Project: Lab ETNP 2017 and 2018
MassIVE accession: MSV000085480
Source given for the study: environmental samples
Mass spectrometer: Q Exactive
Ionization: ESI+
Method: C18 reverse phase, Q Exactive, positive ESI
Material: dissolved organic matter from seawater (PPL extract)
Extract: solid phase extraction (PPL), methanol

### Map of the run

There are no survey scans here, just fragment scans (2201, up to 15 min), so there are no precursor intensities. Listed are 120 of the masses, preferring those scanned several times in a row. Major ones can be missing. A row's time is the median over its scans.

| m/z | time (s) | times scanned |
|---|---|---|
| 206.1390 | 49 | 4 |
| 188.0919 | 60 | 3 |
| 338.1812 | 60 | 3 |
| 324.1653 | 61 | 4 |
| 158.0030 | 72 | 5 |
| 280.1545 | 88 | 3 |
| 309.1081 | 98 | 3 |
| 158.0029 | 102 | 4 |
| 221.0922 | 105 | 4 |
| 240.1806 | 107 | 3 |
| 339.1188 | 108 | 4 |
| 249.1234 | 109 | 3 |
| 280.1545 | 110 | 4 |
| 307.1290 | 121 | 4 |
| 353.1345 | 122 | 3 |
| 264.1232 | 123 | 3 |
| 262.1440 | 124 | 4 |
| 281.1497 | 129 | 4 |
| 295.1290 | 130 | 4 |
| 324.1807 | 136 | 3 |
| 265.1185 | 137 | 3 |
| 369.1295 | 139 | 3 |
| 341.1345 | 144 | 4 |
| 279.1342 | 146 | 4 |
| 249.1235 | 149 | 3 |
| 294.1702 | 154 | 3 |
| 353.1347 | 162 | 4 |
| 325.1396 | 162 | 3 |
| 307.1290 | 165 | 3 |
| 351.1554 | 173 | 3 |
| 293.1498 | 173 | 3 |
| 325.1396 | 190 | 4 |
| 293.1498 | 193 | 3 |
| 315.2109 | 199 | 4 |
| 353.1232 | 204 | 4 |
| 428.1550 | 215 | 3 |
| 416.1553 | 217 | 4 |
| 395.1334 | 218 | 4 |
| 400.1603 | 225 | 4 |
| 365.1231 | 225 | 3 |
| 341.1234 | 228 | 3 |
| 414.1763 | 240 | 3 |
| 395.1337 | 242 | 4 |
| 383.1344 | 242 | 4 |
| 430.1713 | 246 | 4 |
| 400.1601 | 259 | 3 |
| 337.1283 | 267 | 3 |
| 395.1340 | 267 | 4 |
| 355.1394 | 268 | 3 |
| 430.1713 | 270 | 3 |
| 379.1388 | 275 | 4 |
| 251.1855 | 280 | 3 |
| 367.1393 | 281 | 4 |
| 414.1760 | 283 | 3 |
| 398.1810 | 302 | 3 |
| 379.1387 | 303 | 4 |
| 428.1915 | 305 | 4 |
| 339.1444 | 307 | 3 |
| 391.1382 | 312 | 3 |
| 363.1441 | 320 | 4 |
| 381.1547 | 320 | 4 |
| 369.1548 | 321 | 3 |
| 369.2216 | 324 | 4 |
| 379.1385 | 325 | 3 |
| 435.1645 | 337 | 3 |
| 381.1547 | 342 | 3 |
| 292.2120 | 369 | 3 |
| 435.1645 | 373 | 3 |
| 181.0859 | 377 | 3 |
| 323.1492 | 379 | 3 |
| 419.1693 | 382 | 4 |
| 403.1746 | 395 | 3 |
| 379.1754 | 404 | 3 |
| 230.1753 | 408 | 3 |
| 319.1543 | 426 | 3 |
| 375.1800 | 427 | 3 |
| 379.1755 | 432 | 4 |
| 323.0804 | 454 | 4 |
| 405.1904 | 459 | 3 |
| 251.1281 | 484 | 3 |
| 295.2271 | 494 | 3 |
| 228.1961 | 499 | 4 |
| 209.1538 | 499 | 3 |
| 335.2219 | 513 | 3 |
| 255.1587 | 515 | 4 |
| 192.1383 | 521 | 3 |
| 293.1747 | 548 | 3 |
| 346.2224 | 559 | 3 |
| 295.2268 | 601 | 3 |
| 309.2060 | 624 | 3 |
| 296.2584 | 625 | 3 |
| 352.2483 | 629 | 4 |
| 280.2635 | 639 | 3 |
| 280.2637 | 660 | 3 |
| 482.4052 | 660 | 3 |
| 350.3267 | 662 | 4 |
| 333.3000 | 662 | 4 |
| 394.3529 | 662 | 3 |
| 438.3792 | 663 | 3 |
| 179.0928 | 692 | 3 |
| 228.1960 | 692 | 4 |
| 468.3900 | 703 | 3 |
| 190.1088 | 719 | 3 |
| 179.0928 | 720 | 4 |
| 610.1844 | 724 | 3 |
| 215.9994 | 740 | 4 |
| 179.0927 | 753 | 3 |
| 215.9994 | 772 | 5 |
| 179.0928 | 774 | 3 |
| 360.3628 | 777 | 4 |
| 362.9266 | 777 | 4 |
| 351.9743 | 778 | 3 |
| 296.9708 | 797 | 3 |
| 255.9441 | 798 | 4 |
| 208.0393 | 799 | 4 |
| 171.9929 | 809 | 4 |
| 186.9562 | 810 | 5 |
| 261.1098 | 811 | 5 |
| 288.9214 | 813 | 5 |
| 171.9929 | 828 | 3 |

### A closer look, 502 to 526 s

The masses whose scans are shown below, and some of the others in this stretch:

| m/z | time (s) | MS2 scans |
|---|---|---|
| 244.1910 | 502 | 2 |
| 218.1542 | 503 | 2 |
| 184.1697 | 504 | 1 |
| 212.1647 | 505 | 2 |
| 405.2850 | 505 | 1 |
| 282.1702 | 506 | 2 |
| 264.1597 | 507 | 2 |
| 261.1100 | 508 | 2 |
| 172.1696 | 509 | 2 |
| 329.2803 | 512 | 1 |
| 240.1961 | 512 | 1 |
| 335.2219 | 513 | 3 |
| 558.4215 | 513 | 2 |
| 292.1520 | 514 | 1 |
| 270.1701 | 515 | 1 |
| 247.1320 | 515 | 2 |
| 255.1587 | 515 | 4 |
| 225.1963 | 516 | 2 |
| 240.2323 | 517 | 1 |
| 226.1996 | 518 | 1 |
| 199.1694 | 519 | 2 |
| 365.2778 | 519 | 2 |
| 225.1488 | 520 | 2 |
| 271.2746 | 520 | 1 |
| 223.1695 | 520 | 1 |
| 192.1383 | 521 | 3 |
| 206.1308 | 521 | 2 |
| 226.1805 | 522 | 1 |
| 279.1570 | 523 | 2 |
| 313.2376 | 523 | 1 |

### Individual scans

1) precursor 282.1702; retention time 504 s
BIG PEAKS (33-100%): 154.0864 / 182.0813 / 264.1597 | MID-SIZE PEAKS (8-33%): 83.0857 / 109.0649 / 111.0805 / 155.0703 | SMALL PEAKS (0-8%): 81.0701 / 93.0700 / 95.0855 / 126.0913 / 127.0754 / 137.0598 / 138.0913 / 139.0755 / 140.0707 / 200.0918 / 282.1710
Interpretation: C15H24NO4+; most likely C15H23NO4 as [M+H]+. No structure assigned. Estimated probability 0.93.
Fragment ions:
  81.0701 C6H9+
  83.0857 C6H11+
  109.0649 C7H9O+
  111.0805 C7H11O+
  137.0598 C8H9O2+
  139.0755 C8H11O2+
  154.0864 C8H12NO2+
  155.0703 C8H11O3+
  182.0813 C9H12NO3+
  264.1597 C15H22NO3+ (loss of H2O)
  282.1710 C15H24NO4+ (precursor)

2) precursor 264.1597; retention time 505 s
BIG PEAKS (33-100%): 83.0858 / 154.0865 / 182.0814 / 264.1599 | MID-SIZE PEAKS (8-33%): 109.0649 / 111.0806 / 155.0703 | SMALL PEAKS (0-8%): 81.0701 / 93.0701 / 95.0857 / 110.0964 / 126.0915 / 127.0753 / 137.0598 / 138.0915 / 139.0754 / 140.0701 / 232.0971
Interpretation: Comes out with scan 1, and the two masses fit one molecule, C15H23NO4, as [M+H]+ there and [M+H-H2O]+ here. That would make the ion C15H22NO3+.
Fragment ions:
  81.0701 C6H9+
  83.0858 C6H11+
  109.0649 C7H9O+
  111.0806 C7H11O+
  126.0915 C7H12NO+
  137.0598 C8H9O2+
  139.0754 C8H11O2+
  154.0865 C8H12NO2+
  155.0703 C8H11O3+
  182.0814 C9H12NO3+ (loss of C6H10)
  264.1599 C15H22NO3+ (precursor)

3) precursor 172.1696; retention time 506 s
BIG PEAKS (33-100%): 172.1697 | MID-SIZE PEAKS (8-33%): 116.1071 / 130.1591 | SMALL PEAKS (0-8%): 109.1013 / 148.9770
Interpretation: C10H22NO+; most likely C10H21NO as [M+H]+. No structure assigned. Estimated probability 0.98.
Chance of each structure for C10H21NO [M+H]+:
  17% N,N-Dibutylacetamide, CCCCN(CCCC)C(C)=O
  83% other
Fragment ions:
  109.1013 C8H13+
  116.1071 C6H14NO+ (loss of C4H8)
  130.1591 C8H20N+ (loss of C2H2O)
  172.1697 C10H22NO+ (precursor)

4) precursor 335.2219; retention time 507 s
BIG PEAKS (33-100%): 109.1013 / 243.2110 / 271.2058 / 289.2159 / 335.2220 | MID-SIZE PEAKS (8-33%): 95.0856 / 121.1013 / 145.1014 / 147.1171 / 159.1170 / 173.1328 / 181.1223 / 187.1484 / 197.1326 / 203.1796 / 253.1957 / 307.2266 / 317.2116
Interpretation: C20H31O4+; most likely C20H30O4 as [M+H]+. No structure assigned. Estimated probability 0.81.
Chance of each structure for C20H30O4 [M+H]+:
  7% C=CC1(C)CC(O)C2(CCC3C(C)(C(=O)O)CCCC3(C)C2=O)C1
  3% CC(C)C1(O)C=C2C(=O)CC3C(C)(C(=O)O)CCCC3(C)C2CC1
  90% other
Fragment ions:
  95.0856 C7H11+
  109.1013 C8H13+
  121.1013 C9H13+
  145.1014 C11H13+
  147.1171 C11H15+
  159.1170 C12H15+
  173.1328 C13H17+
  181.1223 C11H17O2+
  187.1484 C14H19+
  203.1796 C15H23+
  243.2110 C18H27+ (loss of C2H4O4)
  253.1957 C19H25+
  271.2058 C19H27O+ (loss of CH2O2 + H2O)
  289.2159 C19H29O2+ (loss of CH2O2)
  307.2266 C19H31O3+ (loss of CO)
  317.2116 C20H29O3+ (loss of H2O)
  335.2220 C20H31O4+ (precursor)

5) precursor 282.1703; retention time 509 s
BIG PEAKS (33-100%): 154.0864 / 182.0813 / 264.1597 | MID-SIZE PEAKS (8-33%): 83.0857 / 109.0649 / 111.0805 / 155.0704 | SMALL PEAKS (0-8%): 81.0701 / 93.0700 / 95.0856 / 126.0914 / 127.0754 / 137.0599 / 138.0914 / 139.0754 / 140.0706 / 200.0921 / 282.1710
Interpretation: C15H24NO4+; most likely C15H23NO4 as [M+H]+. No structure assigned. Estimated probability 0.93.
Fragment ions:
  83.0857 C6H11+
  109.0649 C7H9O+
  111.0805 C7H11O+
  137.0599 C8H9O2+
  139.0754 C8H11O2+
  154.0864 C8H12NO2+
  155.0704 C8H11O3+
  182.0813 C9H12NO3+
  264.1597 C15H22NO3+ (loss of H2O)
  282.1710 C15H24NO4+ (precursor)

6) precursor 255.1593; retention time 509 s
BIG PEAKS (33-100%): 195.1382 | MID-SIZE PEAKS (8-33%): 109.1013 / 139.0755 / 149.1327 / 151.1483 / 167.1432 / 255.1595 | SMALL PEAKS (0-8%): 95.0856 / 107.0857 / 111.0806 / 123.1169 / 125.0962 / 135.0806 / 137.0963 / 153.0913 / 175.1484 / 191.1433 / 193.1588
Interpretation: Composition C14H23O4+; not identified further. Estimated probability 0.99.
Fragment ions:
  95.0856 C7H11+
  107.0857 C8H11+
  109.1013 C8H13+
  125.0962 C8H13O+
  135.0806 C9H11O+
  137.0963 C9H13O+
  139.0755 C8H11O2+
  149.1327 C11H17+
  151.1483 C11H19+
  167.1432 C11H19O+ (loss of C3H4O3)
  191.1433 C13H19O+ (loss of CH2O2 + H2O)
  195.1382 C12H19O2+ (loss of C2H4O2)
  255.1595 C14H23O4+ (precursor)

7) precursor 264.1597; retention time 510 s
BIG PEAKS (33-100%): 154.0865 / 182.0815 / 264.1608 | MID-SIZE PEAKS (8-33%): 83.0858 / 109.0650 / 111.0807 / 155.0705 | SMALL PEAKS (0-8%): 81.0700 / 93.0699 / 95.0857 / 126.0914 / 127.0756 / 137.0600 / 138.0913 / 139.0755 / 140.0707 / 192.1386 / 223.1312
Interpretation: Appears at about the same time as scan 1, and the two masses fit one molecule, C15H23NO4, as [M+H]+ there and [M+H-H2O]+ here. That would make the ion C15H22NO3+.
Fragment ions:
  81.0700 C6H9+
  83.0858 C6H11+
  95.0857 C7H11+
  109.0650 C7H9O+
  111.0807 C7H11O+
  137.0600 C8H9O2+
  139.0755 C8H11O2+
  154.0865 C8H12NO2+
  155.0705 C8H11O3+
  182.0815 C9H12NO3+ (loss of C6H10)
  192.1386 C12H18NO+ (loss of C3H4O2)
  264.1608 C15H22NO3+ (precursor)

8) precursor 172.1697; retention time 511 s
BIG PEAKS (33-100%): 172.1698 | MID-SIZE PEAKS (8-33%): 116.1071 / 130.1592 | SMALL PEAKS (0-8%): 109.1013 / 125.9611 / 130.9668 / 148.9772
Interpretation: C10H22NO+; most likely C10H21NO as [M+H]+. No structure assigned. Estimated probability 0.98.
Chance of each structure for C10H21NO [M+H]+:
  17% N,N-Dibutylacetamide, CCCCN(CCCC)C(C)=O
  83% other
Fragment ions:
  109.1013 C8H13+
  116.1071 C6H14NO+ (loss of C4H8)
  130.1592 C8H20N+ (loss of C2H2O)
  172.1698 C10H22NO+ (precursor)

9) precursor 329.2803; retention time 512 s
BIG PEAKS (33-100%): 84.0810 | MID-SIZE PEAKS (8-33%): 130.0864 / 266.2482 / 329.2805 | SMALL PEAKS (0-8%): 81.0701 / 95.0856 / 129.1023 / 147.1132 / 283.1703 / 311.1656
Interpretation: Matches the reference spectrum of Lauroyl Lysine. Formula C18H36N2O3, ion [M+H]+, structure CCCCCCCCCCCC(=O)NCCCCC(N)C(=O)O. The spectrum does not place double bonds or branches.
Fragment ions:
  84.0810 C5H10N+
  129.1023 C6H13N2O+
  130.0864 C6H12NO2+
  147.1132 C6H15N2O2+
  266.2482 C17H32NO+ (loss of CH5NO2)
  329.2805 C18H37N2O3+ (precursor)

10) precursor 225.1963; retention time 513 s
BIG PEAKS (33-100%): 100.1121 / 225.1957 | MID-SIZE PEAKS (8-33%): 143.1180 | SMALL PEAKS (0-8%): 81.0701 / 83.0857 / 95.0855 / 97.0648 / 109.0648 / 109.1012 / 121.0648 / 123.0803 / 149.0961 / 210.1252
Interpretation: C13H24N2O, seen as [M+H]+; assigned to Dicyclohexylurea, O=C(NC1CCCCC1)NC1CCCCC1. Estimated probability 0.94.
Chance of each structure for C13H24N2O [M+H]+:
  94% Dicyclohexylurea, O=C(NC1CCCCC1)NC1CCCCC1
  6% other
Fragment ions:
  81.0701 C6H9+
  83.0857 C6H11+ from *C1CCCCC1
  95.0855 C7H11+
  97.0648 C6H9O+
  100.1121 C6H14N+ from *NC1CCCCC1
  109.0648 C7H9O+
  109.1012 C8H13+
  121.0648 C8H9O+
  123.0803 C8H11O+
  143.1180 C7H15N2O+ from *NC(=O)NC1CCCCC1
  225.1957 C13H25N2O+ (precursor)

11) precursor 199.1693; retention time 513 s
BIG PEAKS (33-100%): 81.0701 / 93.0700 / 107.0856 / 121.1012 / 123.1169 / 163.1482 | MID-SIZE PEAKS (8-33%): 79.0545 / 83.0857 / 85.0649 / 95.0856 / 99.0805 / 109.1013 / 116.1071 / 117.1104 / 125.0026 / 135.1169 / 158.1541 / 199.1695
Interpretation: Composition C12H23O2+; not identified further. Estimated probability 1.00.
Fragment ions:
  79.0545 C6H7+
  81.0701 C6H9+
  83.0857 C6H11+
  85.0649 C5H9O+
  93.0700 C7H9+
  95.0856 C7H11+
  99.0805 C6H11O+
  107.0856 C8H11+
  109.1013 C8H13+ (loss of C4H10O2)
  121.1012 C9H13+
  123.1169 C9H15+ (loss of C3H8O2)
  135.1169 C10H15+
  163.1482 C12H19+ (loss of 2 H2O)
  199.1695 C12H23O2+ (precursor)

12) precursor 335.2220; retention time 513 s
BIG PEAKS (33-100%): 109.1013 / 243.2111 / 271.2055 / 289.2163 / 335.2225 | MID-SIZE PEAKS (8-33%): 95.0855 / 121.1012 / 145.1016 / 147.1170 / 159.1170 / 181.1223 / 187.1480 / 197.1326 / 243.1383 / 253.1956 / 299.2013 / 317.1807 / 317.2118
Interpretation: C20H31O4+; most likely C20H30O4 as [M+H]+. No structure assigned. Estimated probability 0.81.
Chance of each structure for C20H30O4 [M+H]+:
  7% C=CC1(C)CC(O)C2(CCC3C(C)(C(=O)O)CCCC3(C)C2=O)C1
  3% CC(C)C1(O)C=C2C(=O)CC3C(C)(C(=O)O)CCCC3(C)C2CC1
  90% other
Fragment ions:
  95.0855 C7H11+
  109.1013 C8H13+
  121.1012 C9H13+
  145.1016 C11H13+
  147.1170 C11H15+
  159.1170 C12H15+
  181.1223 C11H17O2+
  187.1480 C14H19+
  243.2111 C18H27+ (loss of C2H4O4)
  253.1956 C19H25+
  271.2055 C19H27O+ (loss of CH2O2 + H2O)
  289.2163 C19H29O2+ (loss of CH2O2)
  299.2013 C20H27O2+ (loss of 2 H2O)
  317.2118 C20H29O3+ (loss of H2O)
  335.2225 C20H31O4+ (precursor)

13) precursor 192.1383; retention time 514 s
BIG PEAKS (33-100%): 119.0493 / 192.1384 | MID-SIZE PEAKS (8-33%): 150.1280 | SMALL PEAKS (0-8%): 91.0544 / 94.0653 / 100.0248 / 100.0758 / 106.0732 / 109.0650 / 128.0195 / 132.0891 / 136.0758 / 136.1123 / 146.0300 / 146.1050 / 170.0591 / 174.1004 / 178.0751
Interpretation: C12H18NO+; most likely C12H17NO as [M+H]+. No structure assigned. Estimated probability 0.99. Class: Benzene and substituted derivatives.
Chance of each structure for C12H17NO [M+H]+:
  29% DEET, CCN(CC)C(=O)c1cccc(C)c1
  5% N,N-diethyl-4-methylbenzamide, CCN(CC)C(=O)c1ccc(C)cc1
  4% 4-methyl-N-(2-methylpropyl)benzamide, Cc1ccc(C(=O)NCC(C)C)cc1
  62% other
Fragment ions:
  100.0758 C5H10NO+ (loss of C7H8)
  119.0493 C8H7O+ (loss of C4H11N)
  150.1280 C10H16N+ (loss of C2H2O)
  192.1384 C12H18NO+ (precursor)

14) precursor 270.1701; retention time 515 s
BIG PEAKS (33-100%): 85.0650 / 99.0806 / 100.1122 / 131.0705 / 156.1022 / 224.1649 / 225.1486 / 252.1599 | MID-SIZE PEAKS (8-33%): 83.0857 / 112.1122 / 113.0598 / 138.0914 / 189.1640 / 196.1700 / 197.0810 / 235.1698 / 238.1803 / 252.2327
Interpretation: C14H24NO4+; most likely C14H23NO4 as [M+H]+. No structure assigned. Estimated probability 0.84.
Fragment ions:
  83.0857 C6H11+
  85.0650 C5H9O+
  99.0806 C6H11O+
  100.1122 C6H14N+
  112.1122 C7H14N+
  113.0598 C6H9O2+
  131.0705 C6H11O3+
  138.0914 C8H12NO+
  156.1022 C8H14NO2+
  196.1700 C12H22NO+ (loss of C2H2O3)
  197.0810 C10H13O4+ (loss of C4H11N)
  224.1649 C13H22NO2+ (loss of CH2O2)
  225.1486 C13H21O3+ (loss of CH3NO)
  252.1599 C14H22NO3+ (loss of H2O)

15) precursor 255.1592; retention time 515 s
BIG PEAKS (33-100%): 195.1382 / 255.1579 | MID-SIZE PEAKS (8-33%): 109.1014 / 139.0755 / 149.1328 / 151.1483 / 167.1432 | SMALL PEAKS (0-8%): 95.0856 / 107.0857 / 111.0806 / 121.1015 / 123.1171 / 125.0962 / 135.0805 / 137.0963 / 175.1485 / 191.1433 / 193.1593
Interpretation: Composition C14H23O4+; not identified further. Estimated probability 0.99.
Fragment ions:
  95.0856 C7H11+
  109.1014 C8H13+
  111.0806 C7H11O+
  125.0962 C8H13O+
  135.0805 C9H11O+
  137.0963 C9H13O+
  139.0755 C8H11O2+
  149.1328 C11H17+
  151.1483 C11H19+
  167.1432 C11H19O+ (loss of C3H4O3)
  191.1433 C13H19O+ (loss of CH2O2 + H2O)
  195.1382 C12H19O2+ (loss of C2H4O2)
  255.1579 C14H23O4+ (precursor)

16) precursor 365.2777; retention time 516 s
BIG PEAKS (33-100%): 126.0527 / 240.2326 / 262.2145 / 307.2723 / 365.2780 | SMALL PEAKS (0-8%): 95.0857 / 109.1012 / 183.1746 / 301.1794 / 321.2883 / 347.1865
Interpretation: Lauramidopropyl betaine, CCCCCCCCCCCC(=O)NCCC[N+](C)(C)CC(=O)[O-] or a close isomer (C19H38N2O3, [M+Na]+). Estimated probability 0.94.
Fragment ions:
  126.0527 C4H9NNaO2+
  240.2326 C15H30NO+
  262.2145 C15H29NNaO+
  307.2723 C17H36N2NaO+ (loss of C2H2O2)
  365.2780 C19H38N2NaO3+ (precursor)

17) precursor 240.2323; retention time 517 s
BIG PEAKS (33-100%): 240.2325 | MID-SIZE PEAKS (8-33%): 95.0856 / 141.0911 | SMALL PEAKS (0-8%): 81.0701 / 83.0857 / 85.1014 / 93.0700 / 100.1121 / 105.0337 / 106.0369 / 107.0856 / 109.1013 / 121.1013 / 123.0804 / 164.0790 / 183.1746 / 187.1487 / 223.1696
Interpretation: Composition C15H30NO+; not identified further. Estimated probability 1.00.
Fragment ions:
  81.0701 C6H9+
  83.0857 C6H11+
  85.1014 C6H13+
  93.0700 C7H9+
  95.0856 C7H11+
  100.1121 C6H14N+
  107.0856 C8H11+
  109.1013 C8H13+
  121.1013 C9H13+
  123.0804 C8H11O+
  183.1746 C12H23O+ (loss of C3H7N)
  240.2325 C15H30NO+ (precursor)

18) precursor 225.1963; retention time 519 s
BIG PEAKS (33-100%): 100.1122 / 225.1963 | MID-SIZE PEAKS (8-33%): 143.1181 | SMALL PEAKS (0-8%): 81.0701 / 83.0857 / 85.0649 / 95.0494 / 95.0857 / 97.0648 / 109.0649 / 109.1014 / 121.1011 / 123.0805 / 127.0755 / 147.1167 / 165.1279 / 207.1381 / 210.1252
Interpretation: C13H24N2O, seen as [M+H]+; assigned to Dicyclohexylurea, O=C(NC1CCCCC1)NC1CCCCC1. Estimated probability 0.95.
Chance of each structure for C13H24N2O [M+H]+:
  95% Dicyclohexylurea, O=C(NC1CCCCC1)NC1CCCCC1
  5% other
Fragment ions:
  83.0857 C6H11+ from *C1CCCCC1
  100.1122 C6H14N+ from *NC1CCCCC1
  109.0649 C7H9O+
  143.1181 C7H15N2O+ from *NC(=O)NC1CCCCC1
  225.1963 C13H25N2O+ (precursor)

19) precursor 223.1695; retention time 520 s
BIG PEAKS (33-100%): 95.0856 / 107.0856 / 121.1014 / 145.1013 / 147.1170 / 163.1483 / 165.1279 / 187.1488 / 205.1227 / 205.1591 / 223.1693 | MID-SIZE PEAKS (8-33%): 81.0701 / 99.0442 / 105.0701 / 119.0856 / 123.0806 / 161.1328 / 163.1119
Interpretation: Composition C14H23O2+; not identified further. Estimated probability 1.00.
Fragment ions:
  81.0701 C6H9+
  95.0856 C7H11+
  99.0442 C5H7O2+
  105.0701 C8H9+
  107.0856 C8H11+
  119.0856 C9H11+
  121.1014 C9H13+
  123.0806 C8H11O+
  145.1013 C11H13+
  147.1170 C11H15+ (loss of C3H8O2)
  161.1328 C12H17+ (loss of C2H6O2)
  163.1119 C11H15O+ (loss of C3H8O)
  163.1483 C12H19+ (loss of C2H4O2)
  165.1279 C11H17O+ (loss of C3H6O)
  187.1488 C14H19+ (loss of 2 H2O)
  205.1591 C14H21O+ (loss of H2O)
  223.1693 C14H23O2+ (precursor)

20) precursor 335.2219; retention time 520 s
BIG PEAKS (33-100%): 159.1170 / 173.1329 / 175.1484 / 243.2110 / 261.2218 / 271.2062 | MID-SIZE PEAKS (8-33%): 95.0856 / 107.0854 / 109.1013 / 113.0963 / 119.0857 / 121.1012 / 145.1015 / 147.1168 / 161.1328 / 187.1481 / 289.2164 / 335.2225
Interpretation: Composition C20H31O4+; not identified further. Estimated probability 1.00.
Fragment ions:
  95.0856 C7H11+
  107.0854 C8H11+
  109.1013 C8H13+
  113.0963 C7H13O+
  119.0857 C9H11+
  121.1012 C9H13+
  145.1015 C11H13+
  147.1168 C11H15+
  159.1170 C12H15+
  161.1328 C12H17+
  173.1329 C13H17+
  175.1484 C13H19+
  187.1481 C14H19+
  243.2110 C18H27+ (loss of C2H4O4)
  261.2218 C18H29O+ (loss of C2H2O3)
  271.2062 C19H27O+ (loss of CH2O2 + H2O)
  289.2164 C19H29O2+ (loss of CH2O2)
  335.2225 C20H31O4+ (precursor)

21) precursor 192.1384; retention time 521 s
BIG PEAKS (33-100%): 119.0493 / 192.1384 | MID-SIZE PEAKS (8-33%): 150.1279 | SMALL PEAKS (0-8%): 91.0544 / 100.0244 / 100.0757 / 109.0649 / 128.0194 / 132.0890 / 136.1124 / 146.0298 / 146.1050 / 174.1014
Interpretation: C12H18NO+; most likely C12H17NO as [M+H]+. No structure assigned. Estimated probability 0.99.
Chance of each structure for C12H17NO [M+H]+:
  29% DEET, CCN(CC)C(=O)c1cccc(C)c1
  5% N,N-diethyl-4-methylbenzamide, CCN(CC)C(=O)c1ccc(C)cc1
  4% 4-methyl-N-(2-methylpropyl)benzamide, Cc1ccc(C(=O)NCC(C)C)cc1
  62% other
Fragment ions:
  100.0757 C5H10NO+ (loss of C7H8)
  119.0493 C8H7O+ (loss of C4H11N)
  150.1279 C10H16N+ (loss of C2H2O)
  192.1384 C12H18NO+ (precursor)

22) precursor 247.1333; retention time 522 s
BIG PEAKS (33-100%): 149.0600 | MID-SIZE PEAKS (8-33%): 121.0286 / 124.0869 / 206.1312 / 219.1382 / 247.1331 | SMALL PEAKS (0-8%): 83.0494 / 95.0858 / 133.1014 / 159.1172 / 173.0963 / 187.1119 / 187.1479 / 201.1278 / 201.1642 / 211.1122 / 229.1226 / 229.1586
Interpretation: Composition C15H19O3+; not identified further. Estimated probability 1.00.
Fragment ions:
  83.0494 C5H7O+
  95.0858 C7H11+
  121.0286 C7H5O2+
  133.1014 C10H13+
  149.0600 C9H9O2+ (loss of C6H10O)
  159.1172 C12H15+ (loss of C3H4O3)
  173.0963 C12H13O+ (loss of C3H6O2)
  187.1119 C13H15O+ (loss of C2H4O2)
  201.1278 C14H17O+ (loss of CH2O2)
  206.1312 C13H18O2+•
  211.1122 C15H15O+ (loss of 2 H2O)
  219.1382 C14H19O2+ (loss of CO)
  229.1226 C15H17O2+ (loss of H2O)
  247.1331 C15H19O3+ (precursor)

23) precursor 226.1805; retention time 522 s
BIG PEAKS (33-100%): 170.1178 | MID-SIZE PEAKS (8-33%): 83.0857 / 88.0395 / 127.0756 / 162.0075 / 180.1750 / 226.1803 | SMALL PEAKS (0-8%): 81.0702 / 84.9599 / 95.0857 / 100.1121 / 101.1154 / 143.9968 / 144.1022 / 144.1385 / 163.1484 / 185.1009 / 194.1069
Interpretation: Composition C13H24NO2+; not identified further. Estimated probability 0.99.
Fragment ions:
  81.0702 C6H9+
  83.0857 C6H11+
  88.0395 C3H6NO2+
  100.1121 C6H14N+
  127.0756 C7H11O2+ (loss of C6H13N)
  144.1022 C7H14NO2+ (loss of C6H10)
  170.1178 C9H16NO2+ (loss of C4H8)
  180.1750 C12H22N+ (loss of CH2O2)
  226.1803 C13H24NO2+ (precursor)

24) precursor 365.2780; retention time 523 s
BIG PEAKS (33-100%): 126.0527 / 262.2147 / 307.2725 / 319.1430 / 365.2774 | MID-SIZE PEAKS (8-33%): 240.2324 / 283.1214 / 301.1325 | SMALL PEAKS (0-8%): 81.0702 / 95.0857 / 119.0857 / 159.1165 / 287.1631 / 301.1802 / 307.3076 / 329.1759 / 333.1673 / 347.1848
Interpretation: Lauramidopropyl betaine, CCCCCCCCCCCC(=O)NCCC[N+](C)(C)CC(=O)[O-] or a close isomer (C19H38N2O3, [M+Na]+). Estimated probability 0.93.
Fragment ions:
  81.0702 C6H9+
  95.0857 C7H11+
  119.0857 C9H11+
  126.0527 C4H9NNaO2+
  159.1165 C12H15+
  240.2324 C15H30NO+
  262.2147 C15H29NNaO+
  307.2725 C17H36N2NaO+ (loss of C2H2O2)
  365.2774 C19H38N2NaO3+ (precursor)

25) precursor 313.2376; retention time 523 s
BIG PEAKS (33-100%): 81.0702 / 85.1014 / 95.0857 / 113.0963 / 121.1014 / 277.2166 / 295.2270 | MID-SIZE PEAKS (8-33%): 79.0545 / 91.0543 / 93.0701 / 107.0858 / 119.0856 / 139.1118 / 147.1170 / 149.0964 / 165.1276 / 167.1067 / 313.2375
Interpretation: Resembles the [M+H-H2O]+ spectrum of FA 18:2;O3 (m/z 311.2217); the precursor differs by +H2. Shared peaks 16, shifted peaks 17. That gives C18H33O4+. Treat the relationship as a lead only.
Fragment ions:
  79.0545 C6H7+
  81.0702 C6H9+
  85.1014 C6H13+
  91.0543 C7H7+
  93.0701 C7H9+
  95.0857 C7H11+
  107.0858 C8H11+
  113.0963 C7H13O+
  119.0856 C9H11+
  121.1014 C9H13+
  139.1118 C9H15O+
  147.1170 C11H15+
  149.0964 C10H13O+
  165.1276 C11H17O+
  277.2166 C18H29O2+ (loss of 2 H2O)
  295.2270 C18H31O3+ (loss of H2O)
  313.2375 C18H33O4+ (precursor)

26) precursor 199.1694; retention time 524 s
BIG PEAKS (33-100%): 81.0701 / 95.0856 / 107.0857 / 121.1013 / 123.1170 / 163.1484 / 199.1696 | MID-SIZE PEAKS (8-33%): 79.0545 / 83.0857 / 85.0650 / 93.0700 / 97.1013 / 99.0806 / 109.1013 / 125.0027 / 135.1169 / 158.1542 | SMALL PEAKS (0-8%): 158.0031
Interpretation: Composition C12H23O2+; not identified further. Estimated probability 1.00.
Fragment ions:
  79.0545 C6H7+
  81.0701 C6H9+
  83.0857 C6H11+
  85.0650 C5H9O+
  93.0700 C7H9+
  95.0856 C7H11+
  97.1013 C7H13+
  99.0806 C6H11O+
  107.0857 C8H11+
  109.1013 C8H13+ (loss of C4H10O2)
  121.1013 C9H13+
  123.1170 C9H15+ (loss of C3H8O2)
  135.1169 C10H15+
  163.1484 C12H19+ (loss of 2 H2O)
  199.1696 C12H23O2+ (precursor)

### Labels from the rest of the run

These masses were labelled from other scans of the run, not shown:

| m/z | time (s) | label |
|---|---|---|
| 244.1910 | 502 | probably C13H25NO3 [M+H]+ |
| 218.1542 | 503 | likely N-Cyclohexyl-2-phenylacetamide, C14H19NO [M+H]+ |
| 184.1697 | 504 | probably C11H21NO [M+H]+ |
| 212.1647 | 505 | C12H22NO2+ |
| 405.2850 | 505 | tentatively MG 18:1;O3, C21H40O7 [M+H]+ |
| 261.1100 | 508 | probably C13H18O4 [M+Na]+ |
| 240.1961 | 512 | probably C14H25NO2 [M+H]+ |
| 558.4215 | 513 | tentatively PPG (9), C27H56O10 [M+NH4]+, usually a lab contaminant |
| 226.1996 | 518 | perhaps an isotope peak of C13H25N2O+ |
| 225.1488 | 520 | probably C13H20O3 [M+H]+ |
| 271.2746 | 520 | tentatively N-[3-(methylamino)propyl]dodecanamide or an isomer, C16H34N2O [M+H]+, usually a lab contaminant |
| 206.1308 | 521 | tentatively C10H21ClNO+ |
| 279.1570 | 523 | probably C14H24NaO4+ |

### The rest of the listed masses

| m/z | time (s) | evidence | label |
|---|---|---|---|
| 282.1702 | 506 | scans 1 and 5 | probably C15H23NO4 [M+H]+ |
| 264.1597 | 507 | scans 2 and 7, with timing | probably [M+H-H2O]+ of the molecule that gives 282.1702 (C15H23NO4) |
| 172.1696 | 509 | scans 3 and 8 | probably C10H21NO [M+H]+ |
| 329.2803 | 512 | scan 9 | putatively Lauroyl Lysine or an isomer, C18H36N2O3 [M+H]+ |
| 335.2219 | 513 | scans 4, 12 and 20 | probably C20H30O4 [M+H]+ |
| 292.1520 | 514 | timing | probably [M+Na]+ of the molecule that gives 270.1701 (C14H23NO4) |
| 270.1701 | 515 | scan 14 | probably C14H23NO4 [M+H]+ |
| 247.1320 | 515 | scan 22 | C15H19O3+ |
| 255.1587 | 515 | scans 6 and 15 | C14H23O4+ |
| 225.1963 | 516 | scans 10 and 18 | Dicyclohexylurea, C13H24N2O [M+H]+, usually a lab contaminant |
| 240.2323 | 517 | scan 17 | C15H30NO+ |
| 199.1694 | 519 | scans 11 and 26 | C12H23O2+ |
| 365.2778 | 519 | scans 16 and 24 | Lauramidopropyl betaine or an isomer, C19H38N2O3 [M+Na]+, usually a lab contaminant |
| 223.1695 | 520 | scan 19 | C14H23O2+ |
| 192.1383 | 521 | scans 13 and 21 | probably C12H17NO [M+H]+ |
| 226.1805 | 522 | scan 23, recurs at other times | C13H24NO2+ (perhaps background, or a peak's tail) |
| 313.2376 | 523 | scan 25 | C18H33O4+ |

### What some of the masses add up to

- At 506 s, 2 masses probably come from one molecule, C15H23NO4: 282.1702 [M+H]+ and 264.1597 [M+H-H2O]+.
- At 515 s, 2 masses probably come from one molecule, C14H23NO4: 270.1701 [M+H]+ and 292.1520 [M+Na]+.